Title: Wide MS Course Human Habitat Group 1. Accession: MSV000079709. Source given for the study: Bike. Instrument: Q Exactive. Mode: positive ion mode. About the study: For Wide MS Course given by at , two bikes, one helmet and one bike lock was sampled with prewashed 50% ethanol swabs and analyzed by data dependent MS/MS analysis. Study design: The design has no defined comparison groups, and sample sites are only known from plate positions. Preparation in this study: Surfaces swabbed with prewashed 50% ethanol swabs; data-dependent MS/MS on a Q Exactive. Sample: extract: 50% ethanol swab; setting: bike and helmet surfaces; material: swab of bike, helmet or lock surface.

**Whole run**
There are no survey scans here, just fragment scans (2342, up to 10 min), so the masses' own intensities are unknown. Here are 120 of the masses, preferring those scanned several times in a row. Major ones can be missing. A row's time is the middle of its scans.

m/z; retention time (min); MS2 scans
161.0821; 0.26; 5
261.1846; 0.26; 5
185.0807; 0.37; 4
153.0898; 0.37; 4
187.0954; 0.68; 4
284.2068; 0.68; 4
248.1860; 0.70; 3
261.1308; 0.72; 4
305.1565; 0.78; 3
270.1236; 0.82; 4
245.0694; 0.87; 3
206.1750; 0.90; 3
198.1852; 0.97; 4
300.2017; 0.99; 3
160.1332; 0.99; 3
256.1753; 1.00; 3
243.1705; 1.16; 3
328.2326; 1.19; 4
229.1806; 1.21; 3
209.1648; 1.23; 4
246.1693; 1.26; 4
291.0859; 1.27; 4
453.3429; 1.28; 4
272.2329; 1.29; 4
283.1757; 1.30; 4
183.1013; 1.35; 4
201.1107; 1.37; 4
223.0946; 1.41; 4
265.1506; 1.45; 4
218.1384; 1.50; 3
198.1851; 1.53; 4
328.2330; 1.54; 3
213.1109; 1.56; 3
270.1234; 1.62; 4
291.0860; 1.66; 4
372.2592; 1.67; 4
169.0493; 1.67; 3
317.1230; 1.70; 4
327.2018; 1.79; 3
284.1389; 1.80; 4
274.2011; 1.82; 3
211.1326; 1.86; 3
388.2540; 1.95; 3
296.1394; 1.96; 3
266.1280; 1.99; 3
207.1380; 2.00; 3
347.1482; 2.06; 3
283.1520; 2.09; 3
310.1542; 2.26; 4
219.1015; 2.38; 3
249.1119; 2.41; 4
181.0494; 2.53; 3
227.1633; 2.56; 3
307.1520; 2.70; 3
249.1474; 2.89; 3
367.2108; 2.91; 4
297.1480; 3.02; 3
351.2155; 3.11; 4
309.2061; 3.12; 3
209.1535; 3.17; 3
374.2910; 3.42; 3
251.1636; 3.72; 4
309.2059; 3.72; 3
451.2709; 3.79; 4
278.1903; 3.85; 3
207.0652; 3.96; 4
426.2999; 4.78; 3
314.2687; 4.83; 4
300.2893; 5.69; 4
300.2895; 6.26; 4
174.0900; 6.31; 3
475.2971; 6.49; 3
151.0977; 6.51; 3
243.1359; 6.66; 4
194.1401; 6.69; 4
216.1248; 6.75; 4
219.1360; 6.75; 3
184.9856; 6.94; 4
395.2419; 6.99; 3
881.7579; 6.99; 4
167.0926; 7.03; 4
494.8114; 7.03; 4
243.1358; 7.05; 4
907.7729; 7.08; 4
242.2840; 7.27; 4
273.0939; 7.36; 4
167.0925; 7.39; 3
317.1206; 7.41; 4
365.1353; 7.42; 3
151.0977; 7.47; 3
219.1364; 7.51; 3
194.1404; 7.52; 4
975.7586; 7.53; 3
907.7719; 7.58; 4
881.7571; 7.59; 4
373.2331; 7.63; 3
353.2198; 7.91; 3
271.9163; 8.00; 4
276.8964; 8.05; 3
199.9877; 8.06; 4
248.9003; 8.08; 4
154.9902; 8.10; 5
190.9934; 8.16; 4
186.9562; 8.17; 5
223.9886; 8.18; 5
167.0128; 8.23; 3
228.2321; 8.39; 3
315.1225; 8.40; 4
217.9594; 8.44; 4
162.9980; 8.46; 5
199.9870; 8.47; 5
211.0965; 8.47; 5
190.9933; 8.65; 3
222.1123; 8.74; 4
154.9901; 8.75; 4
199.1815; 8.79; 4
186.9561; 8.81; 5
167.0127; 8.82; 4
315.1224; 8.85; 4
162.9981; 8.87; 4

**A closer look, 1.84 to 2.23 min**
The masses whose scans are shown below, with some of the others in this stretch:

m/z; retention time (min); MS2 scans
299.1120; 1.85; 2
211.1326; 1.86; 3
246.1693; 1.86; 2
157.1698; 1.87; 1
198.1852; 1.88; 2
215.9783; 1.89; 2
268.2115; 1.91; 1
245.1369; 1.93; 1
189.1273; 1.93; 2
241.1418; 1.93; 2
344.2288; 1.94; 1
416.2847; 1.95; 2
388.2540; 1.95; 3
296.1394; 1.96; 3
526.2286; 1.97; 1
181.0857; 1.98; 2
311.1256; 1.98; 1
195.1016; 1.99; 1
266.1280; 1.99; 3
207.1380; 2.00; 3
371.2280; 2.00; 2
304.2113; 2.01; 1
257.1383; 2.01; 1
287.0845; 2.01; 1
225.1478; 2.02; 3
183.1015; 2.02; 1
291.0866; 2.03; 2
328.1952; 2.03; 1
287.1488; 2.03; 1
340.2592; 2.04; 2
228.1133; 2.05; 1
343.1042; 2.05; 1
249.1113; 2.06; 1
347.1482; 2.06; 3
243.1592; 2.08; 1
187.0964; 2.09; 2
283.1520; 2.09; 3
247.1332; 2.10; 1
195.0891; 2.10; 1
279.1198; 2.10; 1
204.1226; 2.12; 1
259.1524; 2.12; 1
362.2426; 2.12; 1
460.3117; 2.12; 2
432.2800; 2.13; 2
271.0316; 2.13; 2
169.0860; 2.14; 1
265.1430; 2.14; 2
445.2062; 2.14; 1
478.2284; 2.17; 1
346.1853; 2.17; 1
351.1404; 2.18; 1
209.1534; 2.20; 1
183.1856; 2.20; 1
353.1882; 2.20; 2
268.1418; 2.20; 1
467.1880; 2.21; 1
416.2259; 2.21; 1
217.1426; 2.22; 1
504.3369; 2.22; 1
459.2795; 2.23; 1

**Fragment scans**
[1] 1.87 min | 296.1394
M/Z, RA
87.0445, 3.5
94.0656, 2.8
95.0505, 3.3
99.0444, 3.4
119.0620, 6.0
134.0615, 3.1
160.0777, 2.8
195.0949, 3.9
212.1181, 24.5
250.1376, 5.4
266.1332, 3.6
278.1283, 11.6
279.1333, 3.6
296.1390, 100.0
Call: C17H18N3O2+; most likely C17H17N3O2 as [M+H]+. No structure assigned. (p = 0.95).
Assigned peaks: 87.0445 = C4H7O2+ | 94.0656 = C6H8N+ | 99.0444 = C5H7O2+ | 212.1181 = C13H14N3+ (loss of C4H4O2) | 278.1283 = C17H16N3O+ (loss of H2O) | 296.1390 = C17H18N3O2+ precursor

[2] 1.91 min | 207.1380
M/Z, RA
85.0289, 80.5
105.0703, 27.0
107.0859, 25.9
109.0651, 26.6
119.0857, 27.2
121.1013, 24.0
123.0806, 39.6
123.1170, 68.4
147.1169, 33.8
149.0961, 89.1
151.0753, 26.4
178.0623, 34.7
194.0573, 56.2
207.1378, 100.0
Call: Ion formula C13H19O2+; adduct and structure open. (p = 0.99).
Assigned peaks: 85.0289 = C4H5O2+ | 105.0703 = C8H9+ | 107.0859 = C8H11+ | 109.0651 = C7H9O+ (loss of C6H10O) | 119.0857 = C9H11+ (loss of C4H8O2) | 123.0806 = C8H11O+ (loss of C5H8O) | 123.1170 = C9H15+ (loss of C4H4O2) | 147.1169 = C11H15+ (loss of C2H4O2) | 149.0961 = C10H13O+ (loss of C3H6O) | 151.0753 = C9H11O2+ (loss of C4H8) | 207.1378 = C13H19O2+ precursor

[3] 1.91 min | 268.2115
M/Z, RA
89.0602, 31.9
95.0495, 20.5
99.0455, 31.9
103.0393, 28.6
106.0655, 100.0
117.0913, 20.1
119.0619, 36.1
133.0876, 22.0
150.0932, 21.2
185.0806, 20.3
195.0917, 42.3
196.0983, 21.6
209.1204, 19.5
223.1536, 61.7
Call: Best ion formula, uncertain: C12H30NO5+. This spectrum alone may not be enough to confirm it.

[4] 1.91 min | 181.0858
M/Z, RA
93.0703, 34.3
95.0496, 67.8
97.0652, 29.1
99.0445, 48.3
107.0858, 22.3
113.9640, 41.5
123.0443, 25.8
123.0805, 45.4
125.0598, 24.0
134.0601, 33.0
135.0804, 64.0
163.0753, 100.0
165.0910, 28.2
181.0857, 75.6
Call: Ion formula C10H13O3+; adduct and structure open. (p = 1.00).
Assigned peaks: 93.0703 = C7H9+ (loss of C3H4O3) | 95.0496 = C6H7O+ (loss of C4H6O2) | 97.0652 = C6H9O+ (loss of C4H4O2) | 99.0445 = C5H7O2+ (loss of C5H6O) | 107.0858 = C8H11+ (loss of C2H2O3) | 123.0443 = C7H7O2+ (loss of C3H6O) | 123.0805 = C8H11O+ (loss of C2H2O2) | 125.0598 = C7H9O2+ (loss of C3H4O) | 135.0804 = C9H11O+ (loss of CH2O2) | 163.0753 = C10H11O2+ (loss of H2O) | 181.0857 = C10H13O3+ precursor

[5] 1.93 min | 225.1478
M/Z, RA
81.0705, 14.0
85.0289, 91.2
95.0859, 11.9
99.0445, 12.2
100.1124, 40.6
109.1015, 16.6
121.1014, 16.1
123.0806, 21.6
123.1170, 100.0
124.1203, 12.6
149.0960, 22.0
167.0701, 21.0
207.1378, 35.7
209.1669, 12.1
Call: C13H21O3+; most likely C13H20O3 as [M+H]+. No structure assigned. (p = 0.96).
Assigned peaks: 81.0705 = C6H9+ | 85.0289 = C4H5O2+ | 95.0859 = C7H11+ | 99.0445 = C5H7O2+ | 109.1015 = C8H13+ | 123.0806 = C8H11O+ | 123.1170 = C9H15+ | 149.0960 = C10H13O+ (loss of C3H8O2) | 167.0701 = C9H11O3+ (loss of C4H10) | 207.1378 = C13H19O2+ (loss of H2O)

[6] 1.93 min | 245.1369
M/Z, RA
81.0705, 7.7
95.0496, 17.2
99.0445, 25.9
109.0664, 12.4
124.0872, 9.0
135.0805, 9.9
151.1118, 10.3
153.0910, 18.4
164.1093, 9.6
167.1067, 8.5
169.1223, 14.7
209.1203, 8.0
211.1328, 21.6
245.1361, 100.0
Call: Low-mass fragments fit 169.1223 C10H17O2+, 151.1118 C10H15O+, 124.0872 C6H10N3+, 99.0445 C5H7O2+, 95.0496 C6H7O+, 81.0705 C6H9+. Formula: undetermined. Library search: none.

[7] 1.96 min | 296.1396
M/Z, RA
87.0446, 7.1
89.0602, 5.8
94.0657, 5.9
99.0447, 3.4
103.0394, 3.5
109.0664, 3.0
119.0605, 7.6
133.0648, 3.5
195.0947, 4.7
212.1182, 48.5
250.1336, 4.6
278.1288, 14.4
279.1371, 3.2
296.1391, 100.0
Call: C17H18N3O2+; most likely C17H17N3O2 as [M+H]+. No structure assigned. (p = 0.95).
Assigned peaks: 87.0446 = C4H7O2+ | 94.0657 = C6H8N+ | 99.0447 = C5H7O2+ | 119.0605 = C7H7N2+ | 133.0648 = C9H9O+ | 212.1182 = C13H14N3+ (loss of C4H4O2) | 250.1336 = C16H16N3+ (loss of CH2O2) | 278.1288 = C17H16N3O+ (loss of H2O) | 296.1391 = C17H18N3O2+ precursor

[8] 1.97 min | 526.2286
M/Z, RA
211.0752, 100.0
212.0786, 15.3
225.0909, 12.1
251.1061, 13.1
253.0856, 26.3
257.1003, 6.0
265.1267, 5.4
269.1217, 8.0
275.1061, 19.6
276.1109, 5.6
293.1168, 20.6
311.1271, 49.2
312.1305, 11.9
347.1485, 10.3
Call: C25H36NO11+; most likely C25H32O11 as [M+NH4]+. No structure assigned. (p = 0.94). Class: Diarylheptanoids.
Assigned peaks: 211.0752 = C14H11O2+ | 225.0909 = C15H13O2+ | 251.1061 = C17H15O2+ | 253.0856 = C16H13O3+ | 275.1061 = C19H15O2+ | 347.1485 = C19H23O6+

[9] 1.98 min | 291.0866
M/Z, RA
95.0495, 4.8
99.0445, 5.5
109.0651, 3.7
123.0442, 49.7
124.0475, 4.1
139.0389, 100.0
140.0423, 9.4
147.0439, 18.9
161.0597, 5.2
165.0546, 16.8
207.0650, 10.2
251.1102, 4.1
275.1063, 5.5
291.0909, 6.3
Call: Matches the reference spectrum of epicatechin. Formula C15H14O6, ion [M+H]+, structure Oc1cc(O)cc2c1CC(O)C(c1ccc(O)c(O)c1)O2. The isomer 3`,4,4`,5,7-Pentahydroxyflavan (Oc1cc(O)c2c(c1)OC(c1ccc(O)c(O)c1)CC2O) fits about as well. Belongs to Flavonoids.
Assigned peaks: 95.0495 = C6H7O+ | 123.0442 = C7H7O2+ | 139.0389 = C7H7O3+ | 147.0439 = C9H7O2+ | 161.0597 = C10H9O2+ | 165.0546 = C9H9O3+ | 207.0650 = C11H11O4+ (loss of C4H4O2)

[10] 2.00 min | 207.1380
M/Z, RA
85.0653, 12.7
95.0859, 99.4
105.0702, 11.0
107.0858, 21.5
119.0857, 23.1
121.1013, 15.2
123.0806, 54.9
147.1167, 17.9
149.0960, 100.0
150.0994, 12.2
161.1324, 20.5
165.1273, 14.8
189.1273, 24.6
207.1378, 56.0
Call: Ion formula C13H19O2+; adduct and structure open. (p = 1.00).
Assigned peaks: 85.0653 = C5H9O+ | 95.0859 = C7H11+ | 105.0702 = C8H9+ | 107.0858 = C8H11+ | 119.0857 = C9H11+ (loss of C4H8O2) | 123.0806 = C8H11O+ (loss of C5H8O) | 147.1167 = C11H15+ (loss of C2H4O2) | 149.0960 = C10H13O+ (loss of C3H6O) | 161.1324 = C12H17+ (loss of CH2O2) | 165.1273 = C11H17O+ (loss of C2H2O) | 189.1273 = C13H17O+ (loss of H2O) | 207.1378 = C13H19O2+ precursor

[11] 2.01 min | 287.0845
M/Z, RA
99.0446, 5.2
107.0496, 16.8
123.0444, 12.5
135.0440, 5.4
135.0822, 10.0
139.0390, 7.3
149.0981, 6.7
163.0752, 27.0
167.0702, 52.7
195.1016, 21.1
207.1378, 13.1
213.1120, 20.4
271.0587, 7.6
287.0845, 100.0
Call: Low-mass fragments fit 123.0444 C7H7O2+, 107.0496 C7H7O+, 99.0446 C5H7O2+. Formula: undetermined. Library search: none.

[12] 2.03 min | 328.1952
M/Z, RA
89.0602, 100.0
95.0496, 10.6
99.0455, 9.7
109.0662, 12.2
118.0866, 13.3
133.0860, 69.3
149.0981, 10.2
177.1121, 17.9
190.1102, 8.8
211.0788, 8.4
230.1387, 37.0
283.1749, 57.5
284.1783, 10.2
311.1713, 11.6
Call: Losses from the precursor: CH3NO to 283.1749. Low-mass fragments fit 133.0860 C6H13O3+, 118.0866 C5H12NO2+, 95.0496 C6H7O+, 89.0602 C4H9O2+. Commonly read as 133.0860 (polyethylene glycol unit), 89.0602 (polyethylene glycol unit), though other structures fit. Candidate ion formulas, none certain: C13H30NO8+, score 0.42. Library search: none.

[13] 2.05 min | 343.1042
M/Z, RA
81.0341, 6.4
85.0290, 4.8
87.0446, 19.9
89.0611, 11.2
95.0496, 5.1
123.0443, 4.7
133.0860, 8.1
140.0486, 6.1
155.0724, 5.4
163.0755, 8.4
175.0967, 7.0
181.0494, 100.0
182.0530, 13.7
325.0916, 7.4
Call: Tentatively COc1cc(C(=O)OCC2OC(O)C(O)C(O)C2O)cc(OC)c1O or a related isomer (C15H20O10, [M+H-H2O]+). (p = 0.51).
Chance of each structure for C15H20O10 [M+H-H2O]+: COc1cc(C(=O)OCC2OC(O)C(O)C(O)C2O)cc(OC)c1O, p=0.38 | Benzoic acid + 1O, 2MeO, O-Hex, COc1cc(C(=O)OC2OC(CO)C(O)C(O)C2O)cc(OC)c1O, p=0.09 | none of these, p=0.53
Assigned peaks: 81.0341 = C5H5O+ | 85.0290 = C4H5O2+ | 87.0446 = C4H7O2+ | 95.0496 = C6H7O+ | 123.0443 = C7H7O2+ | 133.0860 = C6H13O3+ | 163.0755 = C10H11O2+ | 175.0967 = C8H15O4+ | 181.0494 = C9H9O4+ | 325.0916 = C15H17O8+ (loss of H2O)

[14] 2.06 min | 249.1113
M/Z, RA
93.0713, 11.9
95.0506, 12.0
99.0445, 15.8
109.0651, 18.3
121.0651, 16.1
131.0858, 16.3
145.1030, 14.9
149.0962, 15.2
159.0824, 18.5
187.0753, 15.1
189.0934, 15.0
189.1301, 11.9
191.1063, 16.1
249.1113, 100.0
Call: Ion formula C14H17O4+; adduct and structure open.

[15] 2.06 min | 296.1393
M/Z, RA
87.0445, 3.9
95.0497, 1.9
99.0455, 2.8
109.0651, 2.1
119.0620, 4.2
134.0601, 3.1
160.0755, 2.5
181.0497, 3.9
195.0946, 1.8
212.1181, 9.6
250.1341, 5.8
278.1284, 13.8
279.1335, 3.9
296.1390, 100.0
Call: C17H18N3O2+; most likely C17H17N3O2 as [M+H]+. No structure assigned. (p = 0.93).
Assigned peaks: 87.0445 = C4H7O2+ | 95.0497 = C6H7O+ | 109.0651 = C7H9O+ | 134.0601 = C8H8NO+ | 160.0755 = C10H10NO+ | 212.1181 = C13H14N3+ (loss of C4H4O2) | 250.1341 = C16H16N3+ (loss of CH2O2) | 278.1284 = C17H16N3O+ (loss of H2O) | 296.1390 = C17H18N3O2+ precursor

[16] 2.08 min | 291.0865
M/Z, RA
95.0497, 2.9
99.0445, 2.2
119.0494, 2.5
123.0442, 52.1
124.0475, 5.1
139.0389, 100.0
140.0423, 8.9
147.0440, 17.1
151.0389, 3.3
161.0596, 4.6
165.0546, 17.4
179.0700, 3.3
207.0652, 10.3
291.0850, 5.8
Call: [M+H]+, C15H14O6, Oc1cc(O)c2c(c1)OC(c1ccc(O)c(O)c1)C(O)C2, epicatechin [level 2] The spectrum does not separate it from 3`,4,4`,5,7-Pentahydroxyflavan (Oc1cc(O)c2c(c1)OC(c1ccc(O)c(O)c1)CC2O). (Flavonoids).
Assigned peaks: 95.0497 = C6H7O+ | 119.0494 = C8H7O+ | 123.0442 = C7H7O2+ | 139.0389 = C7H7O3+ | 147.0440 = C9H7O2+ | 151.0389 = C8H7O3+ | 161.0596 = C10H9O2+ | 165.0546 = C9H9O3+ | 179.0700 = C10H11O3+ | 207.0652 = C11H11O4+ (loss of C4H4O2) | 291.0850 = C15H15O6+ precursor

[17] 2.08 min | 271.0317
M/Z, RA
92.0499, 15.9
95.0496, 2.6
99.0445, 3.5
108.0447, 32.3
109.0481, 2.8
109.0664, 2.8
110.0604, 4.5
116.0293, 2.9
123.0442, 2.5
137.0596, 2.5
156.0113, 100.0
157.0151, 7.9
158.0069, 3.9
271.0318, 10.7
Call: C9H10N4O2S2, [M+H]+: sulfamethizole or an isomer (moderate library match). Cc1nnc(NS(=O)(=O)c2ccc(N)cc2)s1. (Benzene and substituted derivatives).
Assigned peaks: 92.0499 = C6H6N+ | 108.0447 = C6H6NO+ | 156.0113 = C6H6NO2S+ | 271.0318 = C9H11N4O2S2+ precursor

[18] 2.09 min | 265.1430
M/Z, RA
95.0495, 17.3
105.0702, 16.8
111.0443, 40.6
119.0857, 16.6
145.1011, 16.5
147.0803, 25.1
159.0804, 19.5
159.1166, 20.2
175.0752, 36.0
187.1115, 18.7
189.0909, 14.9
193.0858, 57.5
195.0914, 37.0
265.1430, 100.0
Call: Ion formula C15H21O4+; adduct and structure open. (p = 1.00).
Assigned peaks: 95.0495 = C6H7O+ | 105.0702 = C8H9+ | 111.0443 = C6H7O2+ | 119.0857 = C9H11+ | 145.1011 = C11H13+ | 147.0803 = C10H11O+ | 159.0804 = C11H11O+ | 159.1166 = C12H15+ | 175.0752 = C11H11O2+ (loss of C4H10O2) | 187.1115 = C13H15O+ (loss of C2H6O3) | 189.0909 = C12H13O2+ (loss of C3H8O2) | 193.0858 = C11H13O3+ (loss of C4H8O) | 265.1430 = C15H21O4+ precursor

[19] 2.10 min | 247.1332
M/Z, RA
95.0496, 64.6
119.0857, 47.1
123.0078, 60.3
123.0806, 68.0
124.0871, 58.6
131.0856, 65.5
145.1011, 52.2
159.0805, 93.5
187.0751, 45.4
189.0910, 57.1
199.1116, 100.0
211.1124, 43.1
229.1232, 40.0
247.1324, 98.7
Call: Ion formula C15H19O3+; adduct and structure open. (p = 1.00).
Assigned peaks: 95.0496 = C6H7O+ | 119.0857 = C9H11+ | 123.0806 = C8H11O+ | 131.0856 = C10H11+ | 145.1011 = C11H13+ | 159.0805 = C11H11O+ (loss of C4H8O2) | 187.0751 = C12H11O2+ (loss of C3H8O) | 189.0910 = C12H13O2+ (loss of C3H6O) | 199.1116 = C14H15O+ (loss of CH4O2) | 211.1124 = C15H15O+ (loss of 2 H2O) | 229.1232 = C15H17O2+ (loss of H2O) | 247.1324 = C15H19O3+ precursor

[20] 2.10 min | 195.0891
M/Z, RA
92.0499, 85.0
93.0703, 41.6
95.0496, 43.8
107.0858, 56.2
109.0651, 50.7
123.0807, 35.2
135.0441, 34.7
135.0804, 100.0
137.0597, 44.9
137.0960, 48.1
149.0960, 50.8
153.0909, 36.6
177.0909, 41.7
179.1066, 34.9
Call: Low-mass fragments fit 149.0960 C10H13O+, 137.0960 C9H13O+, 135.0804 C9H11O+, 123.0807 C8H11O+, 93.0703 C7H9+, 92.0499 C6H6N+. Formula: undetermined. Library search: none.

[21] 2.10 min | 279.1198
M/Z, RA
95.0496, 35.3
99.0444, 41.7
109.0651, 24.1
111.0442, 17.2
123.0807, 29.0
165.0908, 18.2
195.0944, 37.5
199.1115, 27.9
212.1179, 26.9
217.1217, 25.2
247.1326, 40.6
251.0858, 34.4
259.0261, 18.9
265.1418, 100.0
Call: Ion formula C13H20NaO5+; adduct and structure open. This ion alone may not settle the call. (p = 0.97).
Assigned peaks: 95.0496 = C6H7O+ | 99.0444 = C5H7O2+ | 109.0651 = C7H9O+ | 111.0442 = C6H7O2+ | 123.0807 = C8H11O+ | 165.0908 = C10H13O2+

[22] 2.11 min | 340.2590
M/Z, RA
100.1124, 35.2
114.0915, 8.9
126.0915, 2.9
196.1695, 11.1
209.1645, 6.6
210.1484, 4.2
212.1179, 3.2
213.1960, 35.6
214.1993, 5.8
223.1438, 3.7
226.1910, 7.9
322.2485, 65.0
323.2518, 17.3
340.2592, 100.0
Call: C18H34N3O3+; most likely C18H33N3O3 as [M+H]+. No structure assigned. (p = 0.88).
Chance of each structure for C18H33N3O3 [M+H]+: O=C1CCCCCNC(=O)CCCCC(=O)NCCCCCCN1 (in silico), p=0.13 | O=C1CCCCCNC(=O)CCCCCNC(=O)CCCCCN1, p=0.09 | none of these, p=0.78
Assigned peaks: 100.1124 = C6H14N+ | 114.0915 = C6H12NO+ | 126.0915 = C7H12NO+ | 196.1695 = C12H22NO+ | 209.1645 = C12H21N2O+ | 210.1484 = C12H20NO2+ | 213.1960 = C12H25N2O+ | 223.1438 = C12H19N2O2+ | 226.1910 = C12H24N3O+ | 322.2485 = C18H32N3O2+ (loss of H2O) | 340.2592 = C18H34N3O3+ precursor

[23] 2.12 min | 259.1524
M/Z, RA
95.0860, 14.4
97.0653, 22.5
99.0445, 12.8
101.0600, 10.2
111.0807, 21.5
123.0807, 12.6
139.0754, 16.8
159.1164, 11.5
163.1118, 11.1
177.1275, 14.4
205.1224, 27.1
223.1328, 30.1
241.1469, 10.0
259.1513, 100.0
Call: Losses from the precursor: 2 H2O to 223.1328. Low-mass fragments fit 159.1164 C12H15+, 123.0807 C8H11O+, 111.0807 C7H11O+, 101.0600 C5H9O2+, 95.0860 C7H11+. Formula: undetermined. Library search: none.

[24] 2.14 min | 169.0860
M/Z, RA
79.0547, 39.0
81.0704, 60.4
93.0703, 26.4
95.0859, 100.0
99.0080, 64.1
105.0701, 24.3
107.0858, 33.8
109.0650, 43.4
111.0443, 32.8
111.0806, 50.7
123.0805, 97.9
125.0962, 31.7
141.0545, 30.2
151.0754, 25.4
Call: Ion formula C9H13O3+; adduct and structure open. (p = 1.00).
Assigned peaks: 79.0547 = C6H7+ (loss of C3H6O3) | 81.0704 = C6H9+ (loss of C3H4O3) | 93.0703 = C7H9+ (loss of C2H4O3) | 95.0859 = C7H11+ (loss of C2H2O3) | 99.0080 = C4H3O3+ (loss of C5H10) | 105.0701 = C8H9+ (loss of CH2O2 + H2O) | 107.0858 = C8H11+ (loss of CH2O3) | 109.0650 = C7H9O+ (loss of C2H4O2) | 111.0443 = C6H7O2+ (loss of C3H6O) | 111.0806 = C7H11O+ (loss of C2H2O2) | 123.0805 = C8H11O+ (loss of CH2O2) | 125.0962 = C8H13O+ (loss of CO2) | 141.0545 = C7H9O3+ (loss of C2H4) | 151.0754 = C9H11O2+ (loss of H2O)

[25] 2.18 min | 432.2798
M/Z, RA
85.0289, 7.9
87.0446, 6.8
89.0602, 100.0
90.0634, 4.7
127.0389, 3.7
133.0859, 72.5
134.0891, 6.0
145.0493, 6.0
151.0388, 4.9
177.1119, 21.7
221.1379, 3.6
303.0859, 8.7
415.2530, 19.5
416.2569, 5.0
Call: Likely Nonaethylene glycol, OCCOCCOCCOCCOCCOCCOCCOCCOCCO (C18H38O10, [M+NH4]+). (p = 0.86). Class: Organooxygen compounds.
Chance of each structure for C18H38O10 [M+NH4]+: Nonaethylene glycol, OCCOCCOCCOCCOCCOCCOCCOCCOCCO, p=0.86 | none of these, p=0.14
Assigned peaks: 85.0289 = C4H5O2+ | 87.0446 = C4H7O2+ | 89.0602 = C4H9O2+ from *CCOCCO | 133.0859 = C6H13O3+ from *CCOCCOCCO | 145.0493 = C6H9O4+ | 151.0388 = C8H7O3+ | 177.1119 = C8H17O4+ from *CCOCCOCCOCCO | 415.2530 = C18H39O10+ (loss of NH3)

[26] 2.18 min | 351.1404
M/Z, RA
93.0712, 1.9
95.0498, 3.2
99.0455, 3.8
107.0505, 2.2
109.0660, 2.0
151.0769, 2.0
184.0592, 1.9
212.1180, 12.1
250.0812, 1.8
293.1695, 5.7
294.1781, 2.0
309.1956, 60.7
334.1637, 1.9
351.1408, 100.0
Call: Ion formula C16H24NaO7+; adduct and structure open. This ion alone may not settle the call.

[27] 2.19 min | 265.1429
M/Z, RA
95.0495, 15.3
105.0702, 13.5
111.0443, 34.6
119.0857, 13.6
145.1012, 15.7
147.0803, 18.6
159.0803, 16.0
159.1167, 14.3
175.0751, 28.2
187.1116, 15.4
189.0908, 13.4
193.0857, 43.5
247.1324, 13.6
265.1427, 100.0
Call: Ion formula C15H21O4+; adduct and structure open. (p = 1.00).
Assigned peaks: 95.0495 = C6H7O+ | 105.0702 = C8H9+ | 111.0443 = C6H7O2+ | 119.0857 = C9H11+ | 145.1012 = C11H13+ | 147.0803 = C10H11O+ | 159.0803 = C11H11O+ | 159.1167 = C12H15+ | 175.0751 = C11H11O2+ (loss of C4H10O2) | 187.1116 = C13H15O+ (loss of C2H6O3) | 189.0908 = C12H13O2+ (loss of C3H8O2) | 193.0857 = C11H13O3+ (loss of C4H8O) | 247.1324 = C15H19O3+ (loss of H2O) | 265.1427 = C15H21O4+ precursor

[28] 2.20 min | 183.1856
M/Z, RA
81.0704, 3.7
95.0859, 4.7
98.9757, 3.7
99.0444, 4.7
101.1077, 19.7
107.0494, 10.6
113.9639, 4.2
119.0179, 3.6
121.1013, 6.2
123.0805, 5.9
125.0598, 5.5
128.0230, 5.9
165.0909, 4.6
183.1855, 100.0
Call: C11H23N2+; most likely C11H22N2 as [M+H]+. No structure assigned.

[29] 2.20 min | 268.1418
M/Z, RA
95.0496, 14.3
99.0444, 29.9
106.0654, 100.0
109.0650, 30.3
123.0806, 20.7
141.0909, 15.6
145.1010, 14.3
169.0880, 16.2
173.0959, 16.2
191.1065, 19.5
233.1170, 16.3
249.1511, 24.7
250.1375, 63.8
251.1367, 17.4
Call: Low-mass fragments fit 145.1010 C11H13+, 123.0806 C8H11O+, 109.0650 C7H9O+, 106.0654 C7H8N+, 95.0496 C6H7O+. Formula: undetermined. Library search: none.

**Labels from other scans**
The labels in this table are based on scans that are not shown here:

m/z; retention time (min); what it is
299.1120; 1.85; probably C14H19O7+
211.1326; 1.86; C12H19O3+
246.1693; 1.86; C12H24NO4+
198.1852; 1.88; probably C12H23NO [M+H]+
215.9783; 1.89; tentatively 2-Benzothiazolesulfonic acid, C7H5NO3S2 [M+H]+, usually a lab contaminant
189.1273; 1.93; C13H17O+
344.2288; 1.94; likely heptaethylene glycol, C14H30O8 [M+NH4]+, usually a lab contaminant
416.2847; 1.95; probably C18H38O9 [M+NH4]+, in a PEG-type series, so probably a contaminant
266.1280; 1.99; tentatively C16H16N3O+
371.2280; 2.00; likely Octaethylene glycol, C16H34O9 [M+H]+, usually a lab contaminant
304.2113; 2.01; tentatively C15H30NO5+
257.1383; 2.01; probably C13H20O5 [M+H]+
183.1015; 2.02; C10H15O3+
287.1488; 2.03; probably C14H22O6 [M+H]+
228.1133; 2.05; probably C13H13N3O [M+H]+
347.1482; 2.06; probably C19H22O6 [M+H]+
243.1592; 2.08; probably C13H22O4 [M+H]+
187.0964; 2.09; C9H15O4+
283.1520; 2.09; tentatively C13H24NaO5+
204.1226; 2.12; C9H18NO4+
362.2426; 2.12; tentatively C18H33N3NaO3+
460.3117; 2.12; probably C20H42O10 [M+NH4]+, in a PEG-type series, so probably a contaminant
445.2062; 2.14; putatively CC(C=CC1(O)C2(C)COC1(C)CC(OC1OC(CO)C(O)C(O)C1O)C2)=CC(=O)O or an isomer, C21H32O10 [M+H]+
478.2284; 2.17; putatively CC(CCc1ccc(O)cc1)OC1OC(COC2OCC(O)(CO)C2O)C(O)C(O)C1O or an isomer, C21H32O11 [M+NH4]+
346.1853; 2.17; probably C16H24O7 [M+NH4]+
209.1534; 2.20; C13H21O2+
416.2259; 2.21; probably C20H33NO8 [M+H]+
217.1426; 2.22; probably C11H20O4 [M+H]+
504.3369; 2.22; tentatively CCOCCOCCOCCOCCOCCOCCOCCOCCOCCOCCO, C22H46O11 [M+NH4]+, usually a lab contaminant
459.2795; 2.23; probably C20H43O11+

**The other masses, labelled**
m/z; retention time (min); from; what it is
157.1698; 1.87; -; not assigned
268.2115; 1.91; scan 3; tentatively C12H30NO5+
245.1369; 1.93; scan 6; not assigned
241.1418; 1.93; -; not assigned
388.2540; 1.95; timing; probably [M+NH4]+ of the molecule that gives 371.2280 (likely Octaethylene glycol), usually a lab contaminant
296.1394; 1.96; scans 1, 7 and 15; probably C17H17N3O2 [M+H]+
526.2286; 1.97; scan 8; probably C25H32O11 [M+NH4]+
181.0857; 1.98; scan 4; C10H13O3+
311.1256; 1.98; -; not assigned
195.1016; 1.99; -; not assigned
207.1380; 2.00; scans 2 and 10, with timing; probably [M+H-2H2O]+ of the molecule that gives 243.1592 (C13H22O4)
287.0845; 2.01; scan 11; not assigned
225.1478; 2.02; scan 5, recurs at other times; probably C13H20O3 [M+H]+ (perhaps background, or a peak's tail)
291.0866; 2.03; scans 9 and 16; putatively epicatechin or an isomer, C15H14O6 [M+H]+
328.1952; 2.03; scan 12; not assigned
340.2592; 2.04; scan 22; probably C18H33N3O3 [M+H]+
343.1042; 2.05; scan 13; tentatively COc1cc(C(=O)OCC2OC(O)C(O)C(O)C2O)cc(OC)c1O or an isomer, C15H20O10 [M+H-H2O]+
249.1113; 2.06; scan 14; probably C14H17O4+
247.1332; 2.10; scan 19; C15H19O3+
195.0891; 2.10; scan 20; not assigned
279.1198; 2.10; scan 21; probably C13H20NaO5+
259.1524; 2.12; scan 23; not assigned
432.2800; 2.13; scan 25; likely Nonaethylene glycol, C18H38O10 [M+NH4]+, usually a lab contaminant
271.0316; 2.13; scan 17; tentatively sulfamethizole or an isomer, C9H10N4O2S2 [M+H]+, often an added standard
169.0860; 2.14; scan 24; C9H13O3+
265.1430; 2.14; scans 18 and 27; C15H21O4+
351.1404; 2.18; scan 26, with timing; probably [M+Na]+ of the molecule that gives 346.1853 (C16H24O7)
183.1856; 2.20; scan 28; probably C11H22N2 [M+H]+
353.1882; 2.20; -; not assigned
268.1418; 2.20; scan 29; not assigned
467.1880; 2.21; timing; probably [M+Na]+ of the molecule that gives 445.2062 (C21H32O10)

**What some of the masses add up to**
- At 2.00 min, 2 masses probably come from one molecule, likely Octaethylene glycol (C16H34O9), usually a lab contaminant: 371.2280 [M+H]+ and 388.2540 [M+NH4]+.
- At 2.08 min, 2 masses probably come from one molecule, C13H22O4: 243.1592 [M+H]+ and 207.1380 [M+H-2H2O]+.
- At 2.14 min, 2 masses probably come from one molecule, putatively CC(C=CC1(O)C2(C)COC1(C)CC(OC1OC(CO)C(O)C(O)C1O)C2)=CC(=O)O or an isomer (C21H32O10): 445.2062 [M+H]+ and 467.1880 [M+Na]+.
- At 2.17 min, 2 masses probably come from one molecule, C16H24O7: 346.1853 [M+NH4]+ and 351.1404 [M+Na]+.